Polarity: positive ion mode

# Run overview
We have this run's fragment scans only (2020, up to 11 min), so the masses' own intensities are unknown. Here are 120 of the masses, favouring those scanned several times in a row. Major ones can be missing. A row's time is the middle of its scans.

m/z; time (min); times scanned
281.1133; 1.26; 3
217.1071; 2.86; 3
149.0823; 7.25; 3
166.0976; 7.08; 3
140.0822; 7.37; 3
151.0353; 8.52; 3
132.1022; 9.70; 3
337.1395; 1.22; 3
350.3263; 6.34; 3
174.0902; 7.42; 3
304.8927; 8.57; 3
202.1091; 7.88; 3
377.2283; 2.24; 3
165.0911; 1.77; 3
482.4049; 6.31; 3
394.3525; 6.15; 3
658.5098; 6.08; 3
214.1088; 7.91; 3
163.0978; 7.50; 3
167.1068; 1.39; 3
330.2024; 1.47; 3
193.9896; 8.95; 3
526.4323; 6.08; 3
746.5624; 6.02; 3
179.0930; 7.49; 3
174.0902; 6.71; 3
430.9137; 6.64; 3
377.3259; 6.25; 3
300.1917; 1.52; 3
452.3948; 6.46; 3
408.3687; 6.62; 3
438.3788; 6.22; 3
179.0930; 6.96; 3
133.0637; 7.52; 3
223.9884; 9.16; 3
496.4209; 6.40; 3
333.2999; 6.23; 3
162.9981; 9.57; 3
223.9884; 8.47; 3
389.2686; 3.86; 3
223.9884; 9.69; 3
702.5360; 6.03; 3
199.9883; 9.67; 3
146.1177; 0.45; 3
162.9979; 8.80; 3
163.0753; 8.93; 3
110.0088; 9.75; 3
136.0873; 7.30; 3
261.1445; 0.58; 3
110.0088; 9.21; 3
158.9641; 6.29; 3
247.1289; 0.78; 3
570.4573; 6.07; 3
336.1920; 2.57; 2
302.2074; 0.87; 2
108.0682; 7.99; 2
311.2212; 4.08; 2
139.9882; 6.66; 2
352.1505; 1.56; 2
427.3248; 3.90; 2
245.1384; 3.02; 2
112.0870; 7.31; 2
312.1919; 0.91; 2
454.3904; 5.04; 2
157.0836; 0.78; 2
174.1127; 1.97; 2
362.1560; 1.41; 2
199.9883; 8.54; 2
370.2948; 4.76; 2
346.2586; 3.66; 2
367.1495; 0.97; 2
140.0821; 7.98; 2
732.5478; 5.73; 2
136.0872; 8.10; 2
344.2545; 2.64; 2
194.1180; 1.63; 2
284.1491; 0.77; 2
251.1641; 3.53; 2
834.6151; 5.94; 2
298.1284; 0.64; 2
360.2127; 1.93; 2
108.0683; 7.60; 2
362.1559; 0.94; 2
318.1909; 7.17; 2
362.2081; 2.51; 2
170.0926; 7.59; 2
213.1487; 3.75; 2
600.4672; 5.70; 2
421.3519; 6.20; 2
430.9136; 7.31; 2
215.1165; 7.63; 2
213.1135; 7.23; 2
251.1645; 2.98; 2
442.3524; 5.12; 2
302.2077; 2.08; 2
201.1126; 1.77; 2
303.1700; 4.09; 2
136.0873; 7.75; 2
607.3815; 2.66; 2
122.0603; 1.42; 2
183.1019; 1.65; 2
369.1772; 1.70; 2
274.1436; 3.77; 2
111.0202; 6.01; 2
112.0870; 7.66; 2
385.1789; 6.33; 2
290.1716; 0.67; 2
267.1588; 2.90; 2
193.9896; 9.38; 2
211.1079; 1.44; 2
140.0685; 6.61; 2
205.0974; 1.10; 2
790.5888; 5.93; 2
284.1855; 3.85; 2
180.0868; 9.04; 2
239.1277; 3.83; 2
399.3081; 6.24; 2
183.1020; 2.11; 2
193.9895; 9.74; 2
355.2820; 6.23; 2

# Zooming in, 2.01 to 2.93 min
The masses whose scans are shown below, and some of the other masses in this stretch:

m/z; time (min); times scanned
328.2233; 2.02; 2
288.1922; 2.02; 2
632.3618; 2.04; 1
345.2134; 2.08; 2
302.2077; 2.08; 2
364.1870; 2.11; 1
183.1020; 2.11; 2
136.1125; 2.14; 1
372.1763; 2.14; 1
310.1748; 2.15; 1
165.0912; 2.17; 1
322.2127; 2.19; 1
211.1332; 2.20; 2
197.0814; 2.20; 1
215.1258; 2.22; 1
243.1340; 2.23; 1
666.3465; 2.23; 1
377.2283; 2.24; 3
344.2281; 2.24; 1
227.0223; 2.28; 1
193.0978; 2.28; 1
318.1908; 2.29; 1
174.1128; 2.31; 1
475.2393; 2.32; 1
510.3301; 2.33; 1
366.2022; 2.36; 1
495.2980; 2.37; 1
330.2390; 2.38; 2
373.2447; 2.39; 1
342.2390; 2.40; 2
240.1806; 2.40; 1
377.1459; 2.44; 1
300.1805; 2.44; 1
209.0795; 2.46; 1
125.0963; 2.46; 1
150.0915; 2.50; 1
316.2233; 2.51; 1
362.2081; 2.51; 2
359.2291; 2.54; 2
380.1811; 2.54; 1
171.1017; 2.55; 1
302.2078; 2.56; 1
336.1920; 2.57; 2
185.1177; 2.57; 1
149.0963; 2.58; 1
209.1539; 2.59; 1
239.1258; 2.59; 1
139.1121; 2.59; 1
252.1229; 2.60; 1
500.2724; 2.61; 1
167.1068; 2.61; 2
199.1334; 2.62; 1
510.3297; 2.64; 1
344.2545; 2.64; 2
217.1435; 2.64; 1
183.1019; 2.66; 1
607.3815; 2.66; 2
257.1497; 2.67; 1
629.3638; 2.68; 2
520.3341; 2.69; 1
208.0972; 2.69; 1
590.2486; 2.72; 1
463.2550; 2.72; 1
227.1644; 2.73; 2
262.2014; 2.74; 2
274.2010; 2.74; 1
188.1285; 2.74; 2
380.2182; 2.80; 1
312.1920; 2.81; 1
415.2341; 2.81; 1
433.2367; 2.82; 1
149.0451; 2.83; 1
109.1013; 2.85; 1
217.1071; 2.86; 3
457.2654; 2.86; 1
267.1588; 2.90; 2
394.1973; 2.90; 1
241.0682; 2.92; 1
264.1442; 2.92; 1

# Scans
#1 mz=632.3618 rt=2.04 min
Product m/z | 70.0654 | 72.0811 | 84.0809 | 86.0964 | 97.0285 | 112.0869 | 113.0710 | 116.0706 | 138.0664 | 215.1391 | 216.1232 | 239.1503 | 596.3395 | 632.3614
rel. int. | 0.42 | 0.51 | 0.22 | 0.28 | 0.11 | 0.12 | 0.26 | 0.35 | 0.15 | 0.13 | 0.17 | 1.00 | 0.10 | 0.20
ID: C27H50N7O10+; most likely C27H49N7O10 as [M+H]+. No structure assigned.
Peak formulas, by exact mass:
70.0654 = C4H8N+
72.0811 = C4H10N+
84.0809 = C5H10N+
86.0964 = C5H12N+
97.0285 = C5H5O2+
112.0869 = C5H10N3+
113.0710 = C5H9N2O+
116.0706 = C5H10NO2+
138.0664 = C6H8N3O+
215.1391 = C10H19N2O3+
216.1232 = C10H18NO4+
239.1503 = C11H19N4O2+
596.3395 = C27H46N7O8+ loss of 2 H2O
632.3614 = C27H50N7O10+ precursor

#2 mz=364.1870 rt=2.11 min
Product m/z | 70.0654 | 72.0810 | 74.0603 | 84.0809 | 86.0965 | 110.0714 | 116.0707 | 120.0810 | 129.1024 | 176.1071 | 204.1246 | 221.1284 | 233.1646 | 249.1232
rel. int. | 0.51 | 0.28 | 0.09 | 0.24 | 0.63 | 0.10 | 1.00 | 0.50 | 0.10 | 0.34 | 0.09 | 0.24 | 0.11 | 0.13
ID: Tentatively Phe-Thr-Pro, CC(O)C(NC(=O)C(N)Cc1ccccc1)C(=O)N1CCCC1C(=O)O or a related isomer (C18H25N3O5, [M+H]+). Likely class: Carboxylic acids and derivatives.
Peak formulas, by exact mass:
70.0654 = C4H8N+
72.0810 = C4H10N+
74.0603 = C3H8NO+
84.0809 = C5H10N+
86.0965 = C5H12N+
110.0714 = C5H8N3+
116.0707 = C5H10NO2+
120.0810 = C8H10N+
129.1024 = C6H13N2O+
176.1071 = C11H14NO+
221.1284 = C12H17N2O2+
233.1646 = C14H21N2O+
249.1232 = C13H17N2O3+

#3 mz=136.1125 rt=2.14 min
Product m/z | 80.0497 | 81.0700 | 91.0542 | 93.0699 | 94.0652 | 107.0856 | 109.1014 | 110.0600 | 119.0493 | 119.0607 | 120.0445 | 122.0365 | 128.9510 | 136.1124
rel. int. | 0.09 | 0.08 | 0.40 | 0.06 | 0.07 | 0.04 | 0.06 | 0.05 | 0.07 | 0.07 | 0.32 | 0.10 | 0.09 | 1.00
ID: Tentative composition C9H14N+. Possibly formed in the source.
Peak formulas, by exact mass:
80.0497 = C5H6N+ loss of C4H8
81.0700 = C6H9+ loss of C3H5N
91.0542 = C7H7+ loss of C2H7N
93.0699 = C7H9+ loss of C2H5N
94.0652 = C6H8N+ loss of C3H6
107.0856 = C8H11+ loss of CH3N
109.1014 = C8H13+ loss of HCN
136.1124 = C9H14N+ precursor

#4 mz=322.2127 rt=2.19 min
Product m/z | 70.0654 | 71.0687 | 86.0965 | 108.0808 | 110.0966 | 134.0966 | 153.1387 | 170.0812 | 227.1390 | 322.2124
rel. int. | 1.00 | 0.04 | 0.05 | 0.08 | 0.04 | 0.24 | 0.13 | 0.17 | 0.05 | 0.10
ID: Tentative composition C17H28N3O3+.
Peak formulas, by exact mass:
70.0654 = C4H8N+
86.0965 = C5H12N+
108.0808 = C7H10N+
110.0966 = C7H12N+
134.0966 = C9H12N+
153.1387 = C9H17N2+
170.0812 = C8H12NO3+
227.1390 = C11H19N2O3+ loss of C6H9N
322.2124 = C17H28N3O3+ precursor

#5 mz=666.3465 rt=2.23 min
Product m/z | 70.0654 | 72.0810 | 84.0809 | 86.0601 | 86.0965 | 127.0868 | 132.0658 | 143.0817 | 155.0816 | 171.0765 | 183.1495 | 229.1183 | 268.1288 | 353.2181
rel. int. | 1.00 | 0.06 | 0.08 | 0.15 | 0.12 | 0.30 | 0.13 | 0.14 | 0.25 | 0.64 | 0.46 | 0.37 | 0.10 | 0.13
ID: Formula candidates: C29H52N3O14+, score 0.13. Low-mass fragments fit 171.0765 C7H11N2O3+, 155.0816 C7H11N2O2+, 143.0817 C6H11N2O2+, 132.0658 C5H10NO3+, 127.0868 C6H11N2O+, 86.0965 C5H12N+, 86.0601 C4H8NO+, 84.0809 C5H10N+, 72.0810 C4H10N+, 70.0654 C4H8N+.

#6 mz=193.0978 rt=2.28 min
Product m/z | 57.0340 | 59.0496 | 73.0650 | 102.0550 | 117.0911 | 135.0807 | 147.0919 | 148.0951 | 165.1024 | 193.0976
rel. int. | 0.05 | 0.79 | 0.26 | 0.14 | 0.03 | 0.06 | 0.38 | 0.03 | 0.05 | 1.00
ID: Composition C10H13N2O2+; not identified further.
Ranked candidates for C10H12N2O2 [M+H]+:
1-pyridin-3-ylpyrrolidine-2-carboxylic acid, O=C(O)C1CCCN1c1cccnc1: 0.07
2-(5,6,7,8-tetrahydro-1,8-naphthyridin-2-yl)acetic acid, O=C(O)Cc1ccc2c(n1)NCCC2: 0.03
not listed: 0.90
Peak formulas, by exact mass:
57.0340 = C3H5O+
59.0496 = C3H7O+
73.0650 = C4H9O+
102.0550 = C4H8NO2+ loss of C6H5N
135.0807 = C9H11O+ loss of CH2N2O
147.0919 = C9H11N2+ loss of CH2O2
165.1024 = C9H13N2O+ loss of CO
193.0976 = C10H13N2O2+ precursor

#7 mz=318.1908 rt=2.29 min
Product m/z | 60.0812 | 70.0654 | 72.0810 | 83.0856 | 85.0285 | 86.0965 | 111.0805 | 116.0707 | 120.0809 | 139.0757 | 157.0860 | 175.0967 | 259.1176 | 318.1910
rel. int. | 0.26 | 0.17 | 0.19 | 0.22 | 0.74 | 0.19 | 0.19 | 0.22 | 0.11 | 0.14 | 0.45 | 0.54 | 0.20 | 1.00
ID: Level 3: CAR 8:1;O2 | C15H27NO6 | [M+H]+.
Peak formulas, by exact mass:
60.0812 = C3H10N+
70.0654 = C4H8N+
72.0810 = C4H10N+
83.0856 = C6H11+
85.0285 = C4H5O2+
86.0965 = C5H12N+
111.0805 = C7H11O+
116.0707 = C5H10NO2+
120.0809 = C8H10N+
139.0757 = C8H11O2+
157.0860 = C8H13O3+
175.0967 = C8H15O4+
259.1176 = C12H19O6+ loss of C3H9N
318.1910 = C15H28NO6+ precursor

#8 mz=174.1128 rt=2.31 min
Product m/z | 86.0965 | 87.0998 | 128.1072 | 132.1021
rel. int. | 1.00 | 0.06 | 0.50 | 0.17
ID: Tentatively N-acetyl-l-leucine, CC(=O)NC(CC(C)C)C(=O)O or a related isomer (C8H15NO3, [M+H]+). Likely class: Carboxylic acids and derivatives.
Peak formulas, by exact mass:
86.0965 = C5H12N+ loss of C3H4O3
128.1072 = C7H14NO+ loss of CH2O2
132.1021 = C6H14NO2+ loss of C2H2O

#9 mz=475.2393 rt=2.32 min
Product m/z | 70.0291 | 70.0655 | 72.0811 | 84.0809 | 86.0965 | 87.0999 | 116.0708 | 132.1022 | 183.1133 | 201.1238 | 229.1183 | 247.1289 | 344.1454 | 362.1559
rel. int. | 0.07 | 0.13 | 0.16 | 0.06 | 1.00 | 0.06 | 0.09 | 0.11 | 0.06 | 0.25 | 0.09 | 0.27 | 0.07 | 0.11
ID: C20H35N4O9+; most likely C20H34N4O9 as [M+H]+. No structure assigned. Likely class: Polypeptides.
Peak formulas, by exact mass:
70.0291 = C3H4NO+
70.0655 = C4H8N+
72.0811 = C4H10N+
84.0809 = C5H10N+
86.0965 = C5H12N+
116.0708 = C5H10NO2+
132.1022 = C6H14NO2+
183.1133 = C9H15N2O2+
201.1238 = C9H17N2O3+
229.1183 = C10H17N2O4+
247.1289 = C10H19N2O5+
344.1454 = C14H22N3O7+
362.1559 = C14H24N3O8+

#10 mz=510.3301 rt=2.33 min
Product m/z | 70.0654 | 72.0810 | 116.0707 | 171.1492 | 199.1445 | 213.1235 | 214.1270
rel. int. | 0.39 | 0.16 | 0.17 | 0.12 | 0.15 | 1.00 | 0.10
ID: Tentatively CC(C)C(N)C(=O)NC(C(=O)NC(C(=O)N1CCCC1C(=O)N1CCCC1C(=O)O)C(C)C)C(C)C or a related isomer (C25H43N5O6, [M+H]+). Likely class: Polypeptides.
Peak formulas, by exact mass:
70.0654 = C4H8N+
72.0810 = C4H10N+
116.0707 = C5H10NO2+
171.1492 = C9H19N2O+
199.1445 = C10H19N2O2+
213.1235 = C10H17N2O3+

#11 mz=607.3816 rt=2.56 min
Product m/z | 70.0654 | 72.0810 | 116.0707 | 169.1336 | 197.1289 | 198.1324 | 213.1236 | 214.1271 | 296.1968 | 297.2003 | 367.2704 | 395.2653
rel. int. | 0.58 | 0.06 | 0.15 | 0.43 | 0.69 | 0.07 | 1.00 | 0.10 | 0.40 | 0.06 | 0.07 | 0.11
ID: Tentatively CC(C)C(NC(=O)C1CCCN1)C(=O)NC(C(=O)NC(C(=O)N1CCCC1C(=O)N1CCCC1C(=O)O)C(C)C)C(C)C or a related isomer (C30H50N6O7, [M+H]+). Likely class: Polypeptides.
Peak formulas, by exact mass:
70.0654 = C4H8N+
72.0810 = C4H10N+
116.0707 = C5H10NO2+
169.1336 = C9H17N2O+
197.1289 = C10H17N2O2+
213.1236 = C10H17N2O3+
296.1968 = C15H26N3O3+
395.2653 = C20H35N4O4+

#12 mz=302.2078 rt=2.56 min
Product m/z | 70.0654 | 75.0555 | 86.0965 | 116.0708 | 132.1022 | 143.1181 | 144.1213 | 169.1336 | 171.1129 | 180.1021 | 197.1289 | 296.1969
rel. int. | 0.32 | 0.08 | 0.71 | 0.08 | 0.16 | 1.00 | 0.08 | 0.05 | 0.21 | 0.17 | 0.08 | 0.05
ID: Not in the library, but it fragments like Gly-Ile (CCC(C)C(NC(=O)CN)C(=O)O) offset by +113.0841 = +C6H11NO. Formula C14H27N3O4, [M+H]+. The scaffold is a hypothesis.
Peak formulas, by exact mass:
70.0654 = C4H8N+
75.0555 = C2H7N2O+
86.0965 = C5H12N+
116.0708 = C5H10NO2+
132.1022 = C6H14NO2+
143.1181 = C7H15N2O+
169.1336 = C9H17N2O+
171.1129 = C8H15N2O2+
197.1289 = C10H17N2O2+

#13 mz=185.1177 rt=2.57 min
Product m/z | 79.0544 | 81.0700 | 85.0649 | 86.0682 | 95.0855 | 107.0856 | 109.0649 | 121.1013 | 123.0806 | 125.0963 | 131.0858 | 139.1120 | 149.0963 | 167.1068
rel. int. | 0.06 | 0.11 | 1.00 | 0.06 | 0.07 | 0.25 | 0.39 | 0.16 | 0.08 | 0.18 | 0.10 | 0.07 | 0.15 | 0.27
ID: Level 3: related to the [M+H]+ ion of 6-[(2Z)-pent-2-en-1-yl]oxan-2-one, CCC=CCC1CCCC(=O)O1, with +O (+15.9949 Da). Formula C10H16O3, [M+H]+. Treat the relationship as a lead only.
Peak formulas, by exact mass:
79.0544 = C6H7+
81.0700 = C6H9+
85.0649 = C5H9O+
95.0855 = C7H11+ loss of C3H6O3
107.0856 = C8H11+ loss of C2H6O3
109.0649 = C7H9O+ loss of C3H8O2
123.0806 = C8H11O+ loss of C2H6O2
125.0963 = C8H13O+ loss of C2H4O2
139.1120 = C9H15O+ loss of CH2O2
149.0963 = C10H13O+ loss of 2 H2O
167.1068 = C10H15O2+ loss of H2O

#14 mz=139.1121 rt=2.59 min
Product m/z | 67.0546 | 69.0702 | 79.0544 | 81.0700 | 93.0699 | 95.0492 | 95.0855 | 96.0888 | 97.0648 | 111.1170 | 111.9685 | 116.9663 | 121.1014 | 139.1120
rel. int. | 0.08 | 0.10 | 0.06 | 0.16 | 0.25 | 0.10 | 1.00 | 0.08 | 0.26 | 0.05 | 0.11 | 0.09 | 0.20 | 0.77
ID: Composition C9H15O+; not identified further.
Peak formulas, by exact mass:
67.0546 = C5H7+ loss of C4H8O
69.0702 = C5H9+ loss of C4H6O
79.0544 = C6H7+ loss of C3H8O
81.0700 = C6H9+ loss of C3H6O
93.0699 = C7H9+ loss of C2H6O
95.0492 = C6H7O+ loss of C3H8
95.0855 = C7H11+ loss of C2H4O
97.0648 = C6H9O+ loss of C3H6
111.1170 = C8H15+ loss of CO
121.1014 = C9H13+ loss of H2O
139.1120 = C9H15O+ precursor

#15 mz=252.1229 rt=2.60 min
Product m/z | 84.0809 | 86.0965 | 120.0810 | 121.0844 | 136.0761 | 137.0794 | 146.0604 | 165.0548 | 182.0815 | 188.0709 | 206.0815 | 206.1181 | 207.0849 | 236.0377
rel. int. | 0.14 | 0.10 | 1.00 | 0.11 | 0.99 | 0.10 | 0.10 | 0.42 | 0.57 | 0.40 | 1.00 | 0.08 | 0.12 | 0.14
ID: [M+H]+ of C13H17NO4; probably Tyr-C4:0, CCCC(=O)NC(Cc1ccc(O)cc1)C(=O)O or a near isomer. Likely class: Carboxylic acids and derivatives.
Ranked candidates for C13H17NO4 [M+H]+:
Tyr-C4:0, CCCC(=O)NC(Cc1ccc(O)cc1)C(=O)O: 0.46
CC(C)C(=O)NC(Cc1ccc(O)cc1)C(=O)O: 0.03
not listed: 0.51
Peak formulas, by exact mass:
84.0809 = C5H10N+
86.0965 = C5H12N+
120.0810 = C8H10N+
136.0761 = C8H10NO+
146.0604 = C9H8NO+
165.0548 = C9H9O3+ loss of C4H9NO
182.0815 = C9H12NO3+ loss of C4H6O
188.0709 = C11H10NO2+
206.0815 = C11H12NO3+ loss of C2H6O
206.1181 = C12H16NO2+ loss of CH2O2

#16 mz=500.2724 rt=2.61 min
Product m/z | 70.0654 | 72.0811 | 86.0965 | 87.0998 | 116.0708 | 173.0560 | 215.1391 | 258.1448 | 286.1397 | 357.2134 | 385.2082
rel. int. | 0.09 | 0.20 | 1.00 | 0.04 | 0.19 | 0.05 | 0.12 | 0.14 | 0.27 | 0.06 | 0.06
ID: C22H38N5O8+; most likely C22H37N5O8 as [M+H]+. No structure assigned. Likely class: Polypeptides.
Ranked candidates for C22H37N5O8 [M+H]+:
CCC(C)C(NC(=O)CNC(=O)C(N)CC(=O)O)C(=O)NC(C(=O)N1CCCC1C(=O)O)C(C)C (in silico): 0.12
not listed: 0.88
Peak formulas, by exact mass:
70.0654 = C4H8N+
72.0811 = C4H10N+
86.0965 = C5H12N+
116.0708 = C5H10NO2+
173.0560 = C6H9N2O4+
215.1391 = C10H19N2O3+
258.1448 = C11H20N3O4+
286.1397 = C12H20N3O5+
357.2134 = C16H29N4O5+
385.2082 = C17H29N4O6+

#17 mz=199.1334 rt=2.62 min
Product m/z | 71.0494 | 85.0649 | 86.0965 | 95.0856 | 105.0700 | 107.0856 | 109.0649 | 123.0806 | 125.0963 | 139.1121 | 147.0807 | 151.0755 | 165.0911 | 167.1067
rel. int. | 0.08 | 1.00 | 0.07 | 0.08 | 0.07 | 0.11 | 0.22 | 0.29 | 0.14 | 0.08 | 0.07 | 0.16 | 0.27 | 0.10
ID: C11H19O3+; most likely C11H18O3 as [M+H]+. No structure assigned.
Peak formulas, by exact mass:
71.0494 = C4H7O+
85.0649 = C5H9O+
95.0856 = C7H11+
105.0700 = C8H9+
107.0856 = C8H11+ loss of C3H8O3
109.0649 = C7H9O+ loss of C4H10O2
123.0806 = C8H11O+ loss of C3H8O2
125.0963 = C8H13O+ loss of C3H6O2
139.1121 = C9H15O+ loss of C2H4O2
147.0807 = C10H11O+
151.0755 = C9H11O2+
165.0911 = C10H13O2+
167.1067 = C10H15O2+ loss of CH4O

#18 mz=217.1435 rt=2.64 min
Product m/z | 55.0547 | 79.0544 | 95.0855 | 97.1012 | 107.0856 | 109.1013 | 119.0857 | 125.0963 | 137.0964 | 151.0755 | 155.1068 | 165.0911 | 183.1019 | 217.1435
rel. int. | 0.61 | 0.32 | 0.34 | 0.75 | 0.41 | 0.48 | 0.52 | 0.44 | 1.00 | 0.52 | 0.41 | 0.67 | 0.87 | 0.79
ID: Precursor ion composition C11H21O4+; no structure assigned.
Peak formulas, by exact mass:
55.0547 = C4H7+
79.0544 = C6H7+
95.0855 = C7H11+
97.1012 = C7H13+
107.0856 = C8H11+
109.1013 = C8H13+
119.0857 = C9H11+
125.0963 = C8H13O+ loss of C3H8O3
137.0964 = C9H13O+
151.0755 = C9H11O2+
155.1068 = C9H15O2+ loss of C2H6O2
165.0911 = C10H13O2+
183.1019 = C10H15O3+
217.1435 = C11H21O4+ precursor

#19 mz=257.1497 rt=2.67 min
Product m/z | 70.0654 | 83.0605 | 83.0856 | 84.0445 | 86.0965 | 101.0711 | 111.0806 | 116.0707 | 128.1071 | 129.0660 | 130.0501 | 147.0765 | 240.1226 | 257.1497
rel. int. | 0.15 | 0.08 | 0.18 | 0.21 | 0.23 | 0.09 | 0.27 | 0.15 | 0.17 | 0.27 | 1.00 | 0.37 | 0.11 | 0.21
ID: C12H21N2O4+; most likely C12H20N2O4 as [M+H]+. No structure assigned. Likely class: Carboxylic acids and derivatives.
Ranked candidates for C12H20N2O4 [M+H]+:
N(2)-[(2E)-3-methylhex-2-enoyl]-glutamine, CCCC(C)=CC(=O)NC(CCC(N)=O)C(=O)O: 0.17
5-amino-2-(hept-2-enoylamino)-5-oxopentanoic acid, CCCCC=CC(=O)NC(CCC(N)=O)C(=O)O (in silico): 0.06
not listed: 0.77
Peak formulas, by exact mass:
70.0654 = C4H8N+
83.0605 = C4H7N2+
83.0856 = C6H11+
84.0445 = C4H6NO+
86.0965 = C5H12N+
101.0711 = C4H9N2O+
111.0806 = C7H11O+
116.0707 = C5H10NO2+
128.1071 = C7H14NO+
129.0660 = C5H9N2O2+
130.0501 = C5H8NO3+
147.0765 = C5H11N2O3+
240.1226 = C12H18NO4+ loss of NH3
257.1497 = C12H21N2O4+ precursor

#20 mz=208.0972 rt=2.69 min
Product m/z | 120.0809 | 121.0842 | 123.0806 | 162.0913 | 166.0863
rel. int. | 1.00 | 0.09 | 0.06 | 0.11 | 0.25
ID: [M+H]+ of C11H13NO3. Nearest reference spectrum N-acetylphenylalanine, CC(O)=NC(Cc1ccccc1)C(=O)O; the fit is partial, so an isomer is as likely. (Organic acids and derivatives > Carboxylic acids and derivatives).
Peak formulas, by exact mass:
120.0809 = C8H10N+ loss of C3H4O3
162.0913 = C10H12NO+ loss of CH2O2
166.0863 = C9H12NO2+ loss of C2H2O

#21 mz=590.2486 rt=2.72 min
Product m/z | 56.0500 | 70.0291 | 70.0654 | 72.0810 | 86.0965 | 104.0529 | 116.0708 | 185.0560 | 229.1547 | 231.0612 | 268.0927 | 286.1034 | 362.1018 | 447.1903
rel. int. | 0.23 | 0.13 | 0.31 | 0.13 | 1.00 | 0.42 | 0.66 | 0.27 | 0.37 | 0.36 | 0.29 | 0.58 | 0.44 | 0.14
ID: C24H40N5O10S+; most likely C24H39N5O10S as [M+H]+. No structure assigned. Likely class: Polypeptides.
Peak formulas, by exact mass:
56.0500 = C3H6N+
70.0291 = C3H4NO+
70.0654 = C4H8N+
72.0810 = C4H10N+
86.0965 = C5H12N+
104.0529 = C4H10NS+
116.0708 = C5H10NO2+
185.0560 = C7H9N2O4+
229.1547 = C11H21N2O3+
231.0612 = C8H11N2O6+
268.0927 = C11H14N3O5+
286.1034 = C11H16N3O6+
362.1018 = C13H20N3O7S+
447.1903 = C18H31N4O7S+

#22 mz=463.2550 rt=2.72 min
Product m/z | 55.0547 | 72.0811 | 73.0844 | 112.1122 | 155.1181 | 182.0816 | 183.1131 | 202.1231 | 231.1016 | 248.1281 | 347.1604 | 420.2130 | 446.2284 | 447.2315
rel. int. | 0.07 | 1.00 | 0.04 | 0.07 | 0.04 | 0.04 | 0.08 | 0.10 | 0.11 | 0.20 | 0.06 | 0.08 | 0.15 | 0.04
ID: C23H35N4O6+; most likely C23H34N4O6 as [M+H]+. No structure assigned.
Peak formulas, by exact mass:
55.0547 = C4H7+
72.0811 = C4H10N+
112.1122 = C7H14N+
155.1181 = C8H15N2O+
182.0816 = C9H12NO3+
183.1131 = C9H15N2O2+
202.1231 = C13H16NO+
231.1016 = C14H15O3+
248.1281 = C14H18NO3+
347.1604 = C18H23N2O5+
420.2130 = C21H30N3O6+ loss of C2H5N
446.2284 = C23H32N3O6+ loss of NH3

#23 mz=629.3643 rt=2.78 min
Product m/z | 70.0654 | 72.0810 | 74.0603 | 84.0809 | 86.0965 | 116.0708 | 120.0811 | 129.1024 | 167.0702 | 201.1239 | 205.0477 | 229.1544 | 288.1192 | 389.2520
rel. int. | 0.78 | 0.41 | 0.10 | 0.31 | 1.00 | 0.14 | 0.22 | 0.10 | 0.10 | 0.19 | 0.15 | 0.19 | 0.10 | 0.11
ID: This mass peaks at the same time as that of scan 11, and the two masses fit one molecule, C30H50N6O7, as [M+H]+ there and [M+Na]+ here. Tentatively CC(C)C(NC(=O)C1CCCN1)C(=O)NC(C(=O)NC(C(=O)N1CCCC1C(=O)N1CCCC1C(=O)O)C(C)C)C(C)C or a related isomer (C30H50N6O7, [M+Na]+). Likely class: Polypeptides. Another ion of the same compound would help confirm this.
Peak formulas, by exact mass:
70.0654 = C4H8N+
72.0810 = C4H10N+
74.0603 = C3H8NO+
84.0809 = C5H10N+
86.0965 = C5H12N+
116.0708 = C5H10NO2+
120.0811 = C8H10N+
129.1024 = C6H13N2O+
167.0702 = C9H11O3+
201.1239 = C9H17N2O3+
229.1544 = C11H21N2O3+
288.1192 = C11H18N3O6+

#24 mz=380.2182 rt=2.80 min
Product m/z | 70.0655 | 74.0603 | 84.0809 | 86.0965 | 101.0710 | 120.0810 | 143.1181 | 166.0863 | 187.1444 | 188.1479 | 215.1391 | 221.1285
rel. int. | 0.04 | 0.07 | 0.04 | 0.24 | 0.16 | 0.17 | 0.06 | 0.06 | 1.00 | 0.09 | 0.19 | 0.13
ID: C19H30N3O5+; most likely C19H29N3O5 as [M+H]+. No structure assigned. Likely class: Polypeptides.
Ranked candidates for C19H29N3O5 [M+H]+:
Thr-Ile-Phe, CCC(C)C(NC(=O)C(N)C(C)O)C(=O)NC(Cc1ccccc1)C(=O)O: 0.44
Thr-Leu-Phe, CC(C)CC(NC(=O)C(N)C(C)O)C(=O)NC(Cc1ccccc1)C(=O)O: 0.07
not listed: 0.49
Peak formulas, by exact mass:
70.0655 = C4H8N+
74.0603 = C3H8NO+
84.0809 = C5H10N+
86.0965 = C5H12N+
101.0710 = C4H9N2O+
120.0810 = C8H10N+
143.1181 = C7H15N2O+
166.0863 = C9H12NO2+
187.1444 = C9H19N2O2+
215.1391 = C10H19N2O3+
221.1285 = C12H17N2O2+

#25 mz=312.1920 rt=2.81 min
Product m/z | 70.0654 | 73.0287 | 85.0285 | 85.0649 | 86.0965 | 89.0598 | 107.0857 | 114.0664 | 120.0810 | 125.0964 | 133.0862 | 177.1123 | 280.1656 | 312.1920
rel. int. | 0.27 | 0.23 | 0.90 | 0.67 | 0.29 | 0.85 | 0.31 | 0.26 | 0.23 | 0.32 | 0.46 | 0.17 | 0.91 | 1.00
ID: Tentative composition C15H26N3O4+. Another ion of the same compound would help confirm this.
Peak formulas, by exact mass:
70.0654 = C4H8N+
73.0287 = C3H5O2+
85.0285 = C4H5O2+
85.0649 = C5H9O+
86.0965 = C5H12N+
107.0857 = C8H11+
114.0664 = C4H8N3O+
120.0810 = C8H10N+
125.0964 = C8H13O+
280.1656 = C14H22N3O3+ loss of CH4O
312.1920 = C15H26N3O4+ precursor

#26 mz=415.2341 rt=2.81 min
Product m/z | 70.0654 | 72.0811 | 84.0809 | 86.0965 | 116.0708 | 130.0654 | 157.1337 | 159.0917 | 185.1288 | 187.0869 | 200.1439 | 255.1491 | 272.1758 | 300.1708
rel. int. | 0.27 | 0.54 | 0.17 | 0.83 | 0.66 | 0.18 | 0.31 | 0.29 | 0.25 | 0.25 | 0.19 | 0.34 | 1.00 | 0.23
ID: Tentatively CCC(C)C(NC(=O)C(N)Cc1c[nH]c2ccccc12)C(=O)N1CCCC1C(=O)O or a related isomer (C22H30N4O4, [M+H]+). Likely class: Carboxylic acids and derivatives.
Ranked candidates for C22H30N4O4 [M+H]+:
CCC(C)C(NC(=O)C(N)Cc1c[nH]c2ccccc12)C(=O)N1CCCC1C(=O)O: 0.12
CC(C)CC(NC(=O)C(N)Cc1c[nH]c2ccccc12)C(=O)N1CCCC1C(=O)O: 0.05
not listed: 0.83
Peak formulas, by exact mass:
70.0654 = C4H8N+
72.0811 = C4H10N+
84.0809 = C5H10N+
86.0965 = C5H12N+
116.0708 = C5H10NO2+
130.0654 = C9H8N+
157.1337 = C8H17N2O+
159.0917 = C10H11N2+
185.1288 = C9H17N2O2+
187.0869 = C11H11N2O+
200.1439 = C14H18N+
255.1491 = C16H19N2O+
272.1758 = C16H22N3O+
300.1708 = C17H22N3O2+

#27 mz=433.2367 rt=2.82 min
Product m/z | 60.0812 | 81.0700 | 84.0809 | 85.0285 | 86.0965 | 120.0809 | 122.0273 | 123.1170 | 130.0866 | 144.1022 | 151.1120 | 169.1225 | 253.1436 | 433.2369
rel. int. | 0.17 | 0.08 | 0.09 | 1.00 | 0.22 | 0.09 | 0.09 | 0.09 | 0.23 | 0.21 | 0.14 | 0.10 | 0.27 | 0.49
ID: C20H37N2O6S+; most likely C20H36N2O6S as [M+H]+. No structure assigned.
Ranked candidates for C20H36N2O6S [M+H]+:
CCCCCC=CC(CC(=O)OC(CC(=O)[O-])C[N+](C)(C)C)SCC(N)C(=O)O (in silico): 0.14
CCCCCC=CC(CC(=O)OC(CCC(=O)[O-])[N+](C)(C)C)SCC(N)C(=O)O (in silico): 0.03
not listed: 0.83
Peak formulas, by exact mass:
60.0812 = C3H10N+
81.0700 = C6H9+
84.0809 = C5H10N+
85.0285 = C4H5O2+
86.0965 = C5H12N+
120.0809 = C8H10N+
122.0273 = C3H8NO2S+
123.1170 = C9H15+
130.0866 = C6H12NO2+
144.1022 = C7H14NO2+
151.1120 = C10H15O+
169.1225 = C10H17O2+
253.1436 = C14H21O4+
433.2369 = C20H37N2O6S+ precursor

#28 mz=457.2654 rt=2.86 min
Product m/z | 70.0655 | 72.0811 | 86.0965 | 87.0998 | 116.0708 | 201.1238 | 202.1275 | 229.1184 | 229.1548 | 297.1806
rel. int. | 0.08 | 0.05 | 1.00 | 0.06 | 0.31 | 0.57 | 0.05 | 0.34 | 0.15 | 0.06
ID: C21H37N4O7+; most likely C21H36N4O7 as [M+H]+. No structure assigned.
Peak formulas, by exact mass:
70.0655 = C4H8N+
72.0811 = C4H10N+
86.0965 = C5H12N+
116.0708 = C5H10NO2+
201.1238 = C9H17N2O3+
229.1184 = C10H17N2O4+
229.1548 = C11H21N2O3+
297.1806 = C15H25N2O4+

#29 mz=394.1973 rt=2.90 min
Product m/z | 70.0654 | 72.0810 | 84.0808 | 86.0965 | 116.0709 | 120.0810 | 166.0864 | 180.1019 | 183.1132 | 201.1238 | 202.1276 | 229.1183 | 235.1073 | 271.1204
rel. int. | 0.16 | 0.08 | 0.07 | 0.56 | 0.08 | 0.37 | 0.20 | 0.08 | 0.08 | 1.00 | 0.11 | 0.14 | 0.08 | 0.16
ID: C19H28N3O6+; most likely C19H27N3O6 as [M+H]+. No structure assigned. Likely class: Polypeptides.
Ranked candidates for C19H27N3O6 [M+H]+:
Asp-Ile-Phe, CCC(C)C(NC(=O)C(N)CC(=O)O)C(=O)NC(Cc1ccccc1)C(=O)O: 0.52
Asp-Leu-Phe, CC(C)CC(NC(=O)C(N)CC(=O)O)C(=O)NC(Cc1ccccc1)C(=O)O: 0.07
not listed: 0.41
Peak formulas, by exact mass:
70.0654 = C4H8N+
72.0810 = C4H10N+
84.0808 = C5H10N+
86.0965 = C5H12N+
116.0709 = C5H10NO2+
120.0810 = C8H10N+
166.0864 = C9H12NO2+
180.1019 = C10H14NO2+
183.1132 = C9H15N2O2+
201.1238 = C9H17N2O3+
229.1183 = C10H17N2O4+
235.1073 = C12H15N2O3+
271.1204 = C16H17NO3+•

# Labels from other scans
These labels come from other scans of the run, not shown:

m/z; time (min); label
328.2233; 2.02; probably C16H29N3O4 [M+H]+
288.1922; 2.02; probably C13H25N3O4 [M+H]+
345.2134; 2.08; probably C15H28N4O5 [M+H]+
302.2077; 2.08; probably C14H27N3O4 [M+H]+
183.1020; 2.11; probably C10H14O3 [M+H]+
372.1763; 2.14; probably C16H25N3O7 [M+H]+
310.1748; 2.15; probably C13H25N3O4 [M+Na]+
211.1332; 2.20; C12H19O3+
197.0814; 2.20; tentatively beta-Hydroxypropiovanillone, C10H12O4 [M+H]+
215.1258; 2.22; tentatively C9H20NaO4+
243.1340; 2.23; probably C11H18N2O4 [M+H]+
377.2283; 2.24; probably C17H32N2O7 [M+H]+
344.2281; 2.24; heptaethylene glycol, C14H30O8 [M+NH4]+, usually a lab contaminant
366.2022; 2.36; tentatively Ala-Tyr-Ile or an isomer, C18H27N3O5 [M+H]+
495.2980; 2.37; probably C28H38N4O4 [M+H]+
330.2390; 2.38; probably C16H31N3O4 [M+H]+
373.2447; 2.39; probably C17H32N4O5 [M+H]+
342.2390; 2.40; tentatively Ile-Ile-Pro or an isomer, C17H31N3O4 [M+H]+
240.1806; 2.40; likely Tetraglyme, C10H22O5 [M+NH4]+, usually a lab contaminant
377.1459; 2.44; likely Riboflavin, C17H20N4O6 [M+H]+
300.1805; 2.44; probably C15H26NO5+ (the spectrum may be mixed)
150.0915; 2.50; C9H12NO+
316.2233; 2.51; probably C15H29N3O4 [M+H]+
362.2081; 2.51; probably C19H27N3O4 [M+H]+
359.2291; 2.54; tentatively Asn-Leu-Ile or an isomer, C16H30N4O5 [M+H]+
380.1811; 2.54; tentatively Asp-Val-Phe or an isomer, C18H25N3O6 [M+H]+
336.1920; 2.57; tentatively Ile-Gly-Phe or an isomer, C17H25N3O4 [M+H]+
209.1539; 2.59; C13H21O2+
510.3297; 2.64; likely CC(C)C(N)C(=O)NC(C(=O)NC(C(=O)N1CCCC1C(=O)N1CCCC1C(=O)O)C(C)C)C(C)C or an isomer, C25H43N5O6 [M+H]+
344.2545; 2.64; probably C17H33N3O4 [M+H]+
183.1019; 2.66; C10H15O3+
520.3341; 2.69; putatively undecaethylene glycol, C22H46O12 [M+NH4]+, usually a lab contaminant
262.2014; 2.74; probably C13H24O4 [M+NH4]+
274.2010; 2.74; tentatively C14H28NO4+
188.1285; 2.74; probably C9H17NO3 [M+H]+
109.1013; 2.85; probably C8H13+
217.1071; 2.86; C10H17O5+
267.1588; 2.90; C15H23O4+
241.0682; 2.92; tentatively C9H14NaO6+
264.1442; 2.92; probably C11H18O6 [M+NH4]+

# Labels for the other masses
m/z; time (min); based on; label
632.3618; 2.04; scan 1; probably C27H49N7O10 [M+H]+
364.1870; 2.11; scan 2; tentatively Phe-Thr-Pro or an isomer, C18H25N3O5 [M+H]+
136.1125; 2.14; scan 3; tentatively C9H14N+
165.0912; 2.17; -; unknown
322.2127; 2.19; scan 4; tentatively C17H28N3O3+
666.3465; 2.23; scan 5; unknown
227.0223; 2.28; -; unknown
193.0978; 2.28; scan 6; C10H13N2O2+
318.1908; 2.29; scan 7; CAR 8:1;O2, C15H27NO6 [M+H]+
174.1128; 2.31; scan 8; tentatively N-acetyl-l-leucine or an isomer, C8H15NO3 [M+H]+
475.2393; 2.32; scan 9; probably C20H34N4O9 [M+H]+
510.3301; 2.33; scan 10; tentatively CC(C)C(N)C(=O)NC(C(=O)NC(C(=O)N1CCCC1C(=O)N1CCCC1C(=O)O)C(C)C)C(C)C or an isomer, C25H43N5O6 [M+H]+
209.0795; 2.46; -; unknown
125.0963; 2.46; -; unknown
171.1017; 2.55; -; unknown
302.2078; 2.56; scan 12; probably C14H27N3O4 [M+H]+
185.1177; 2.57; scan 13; probably C10H16O3 [M+H]+
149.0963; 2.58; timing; probably [M+H-2H2O]+ of the molecule that gives 185.1177 (C10H16O3)
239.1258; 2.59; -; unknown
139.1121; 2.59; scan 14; C9H15O+
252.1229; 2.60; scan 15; likely Tyr-C4:0 or an isomer, C13H17NO4 [M+H]+
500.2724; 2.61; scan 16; probably C22H37N5O8 [M+H]+
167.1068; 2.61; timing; probably [M+H-H2O]+ of the molecule that gives 185.1177 (C10H16O3)
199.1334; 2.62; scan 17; probably C11H18O3 [M+H]+
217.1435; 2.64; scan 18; C11H21O4+
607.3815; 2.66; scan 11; tentatively CC(C)C(NC(=O)C1CCCN1)C(=O)NC(C(=O)NC(C(=O)N1CCCC1C(=O)N1CCCC1C(=O)O)C(C)C)C(C)C or an isomer, C30H50N6O7 [M+H]+
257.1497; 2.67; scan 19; probably C12H20N2O4 [M+H]+
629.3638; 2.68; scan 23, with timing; probably [M+Na]+ of the molecule that gives 607.3815 (C30H50N6O7)
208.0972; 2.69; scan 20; tentatively N-acetylphenylalanine or an isomer, C11H13NO3 [M+H]+
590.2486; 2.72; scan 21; probably C24H39N5O10S [M+H]+
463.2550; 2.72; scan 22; probably C23H34N4O6 [M+H]+
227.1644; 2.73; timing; probably [M+H-H2O]+ of the molecule that gives 262.2014 (C13H24O4)
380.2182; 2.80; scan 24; probably C19H29N3O5 [M+H]+
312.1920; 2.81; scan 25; tentatively C15H26N3O4+
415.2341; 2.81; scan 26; tentatively CCC(C)C(NC(=O)C(N)Cc1c[nH]c2ccccc12)C(=O)N1CCCC1C(=O)O or an isomer, C22H30N4O4 [M+H]+
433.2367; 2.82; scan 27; probably C20H36N2O6S [M+H]+
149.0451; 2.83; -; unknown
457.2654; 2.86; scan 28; probably C21H36N4O7 [M+H]+
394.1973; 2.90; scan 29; probably C19H27N3O6 [M+H]+

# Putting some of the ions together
- At 2.57 min, 3 masses probably come from one molecule, C10H16O3: 185.1177 [M+H]+, 167.1068 [M+H-H2O]+ and 149.0963 [M+H-2H2O]+.
- At 2.66 min, 2 masses probably come from one molecule, tentatively CC(C)C(NC(=O)C1CCCN1)C(=O)NC(C(=O)NC(C(=O)N1CCCC1C(=O)N1CCCC1C(=O)O)C(C)C)C(C)C or an isomer (C30H50N6O7): 607.3815 [M+H]+ and 629.3638 [M+Na]+.
- At 2.74 min, 2 masses probably come from one molecule, C13H24O4: 262.2014 [M+NH4]+ and 227.1644 [M+H-H2O]+.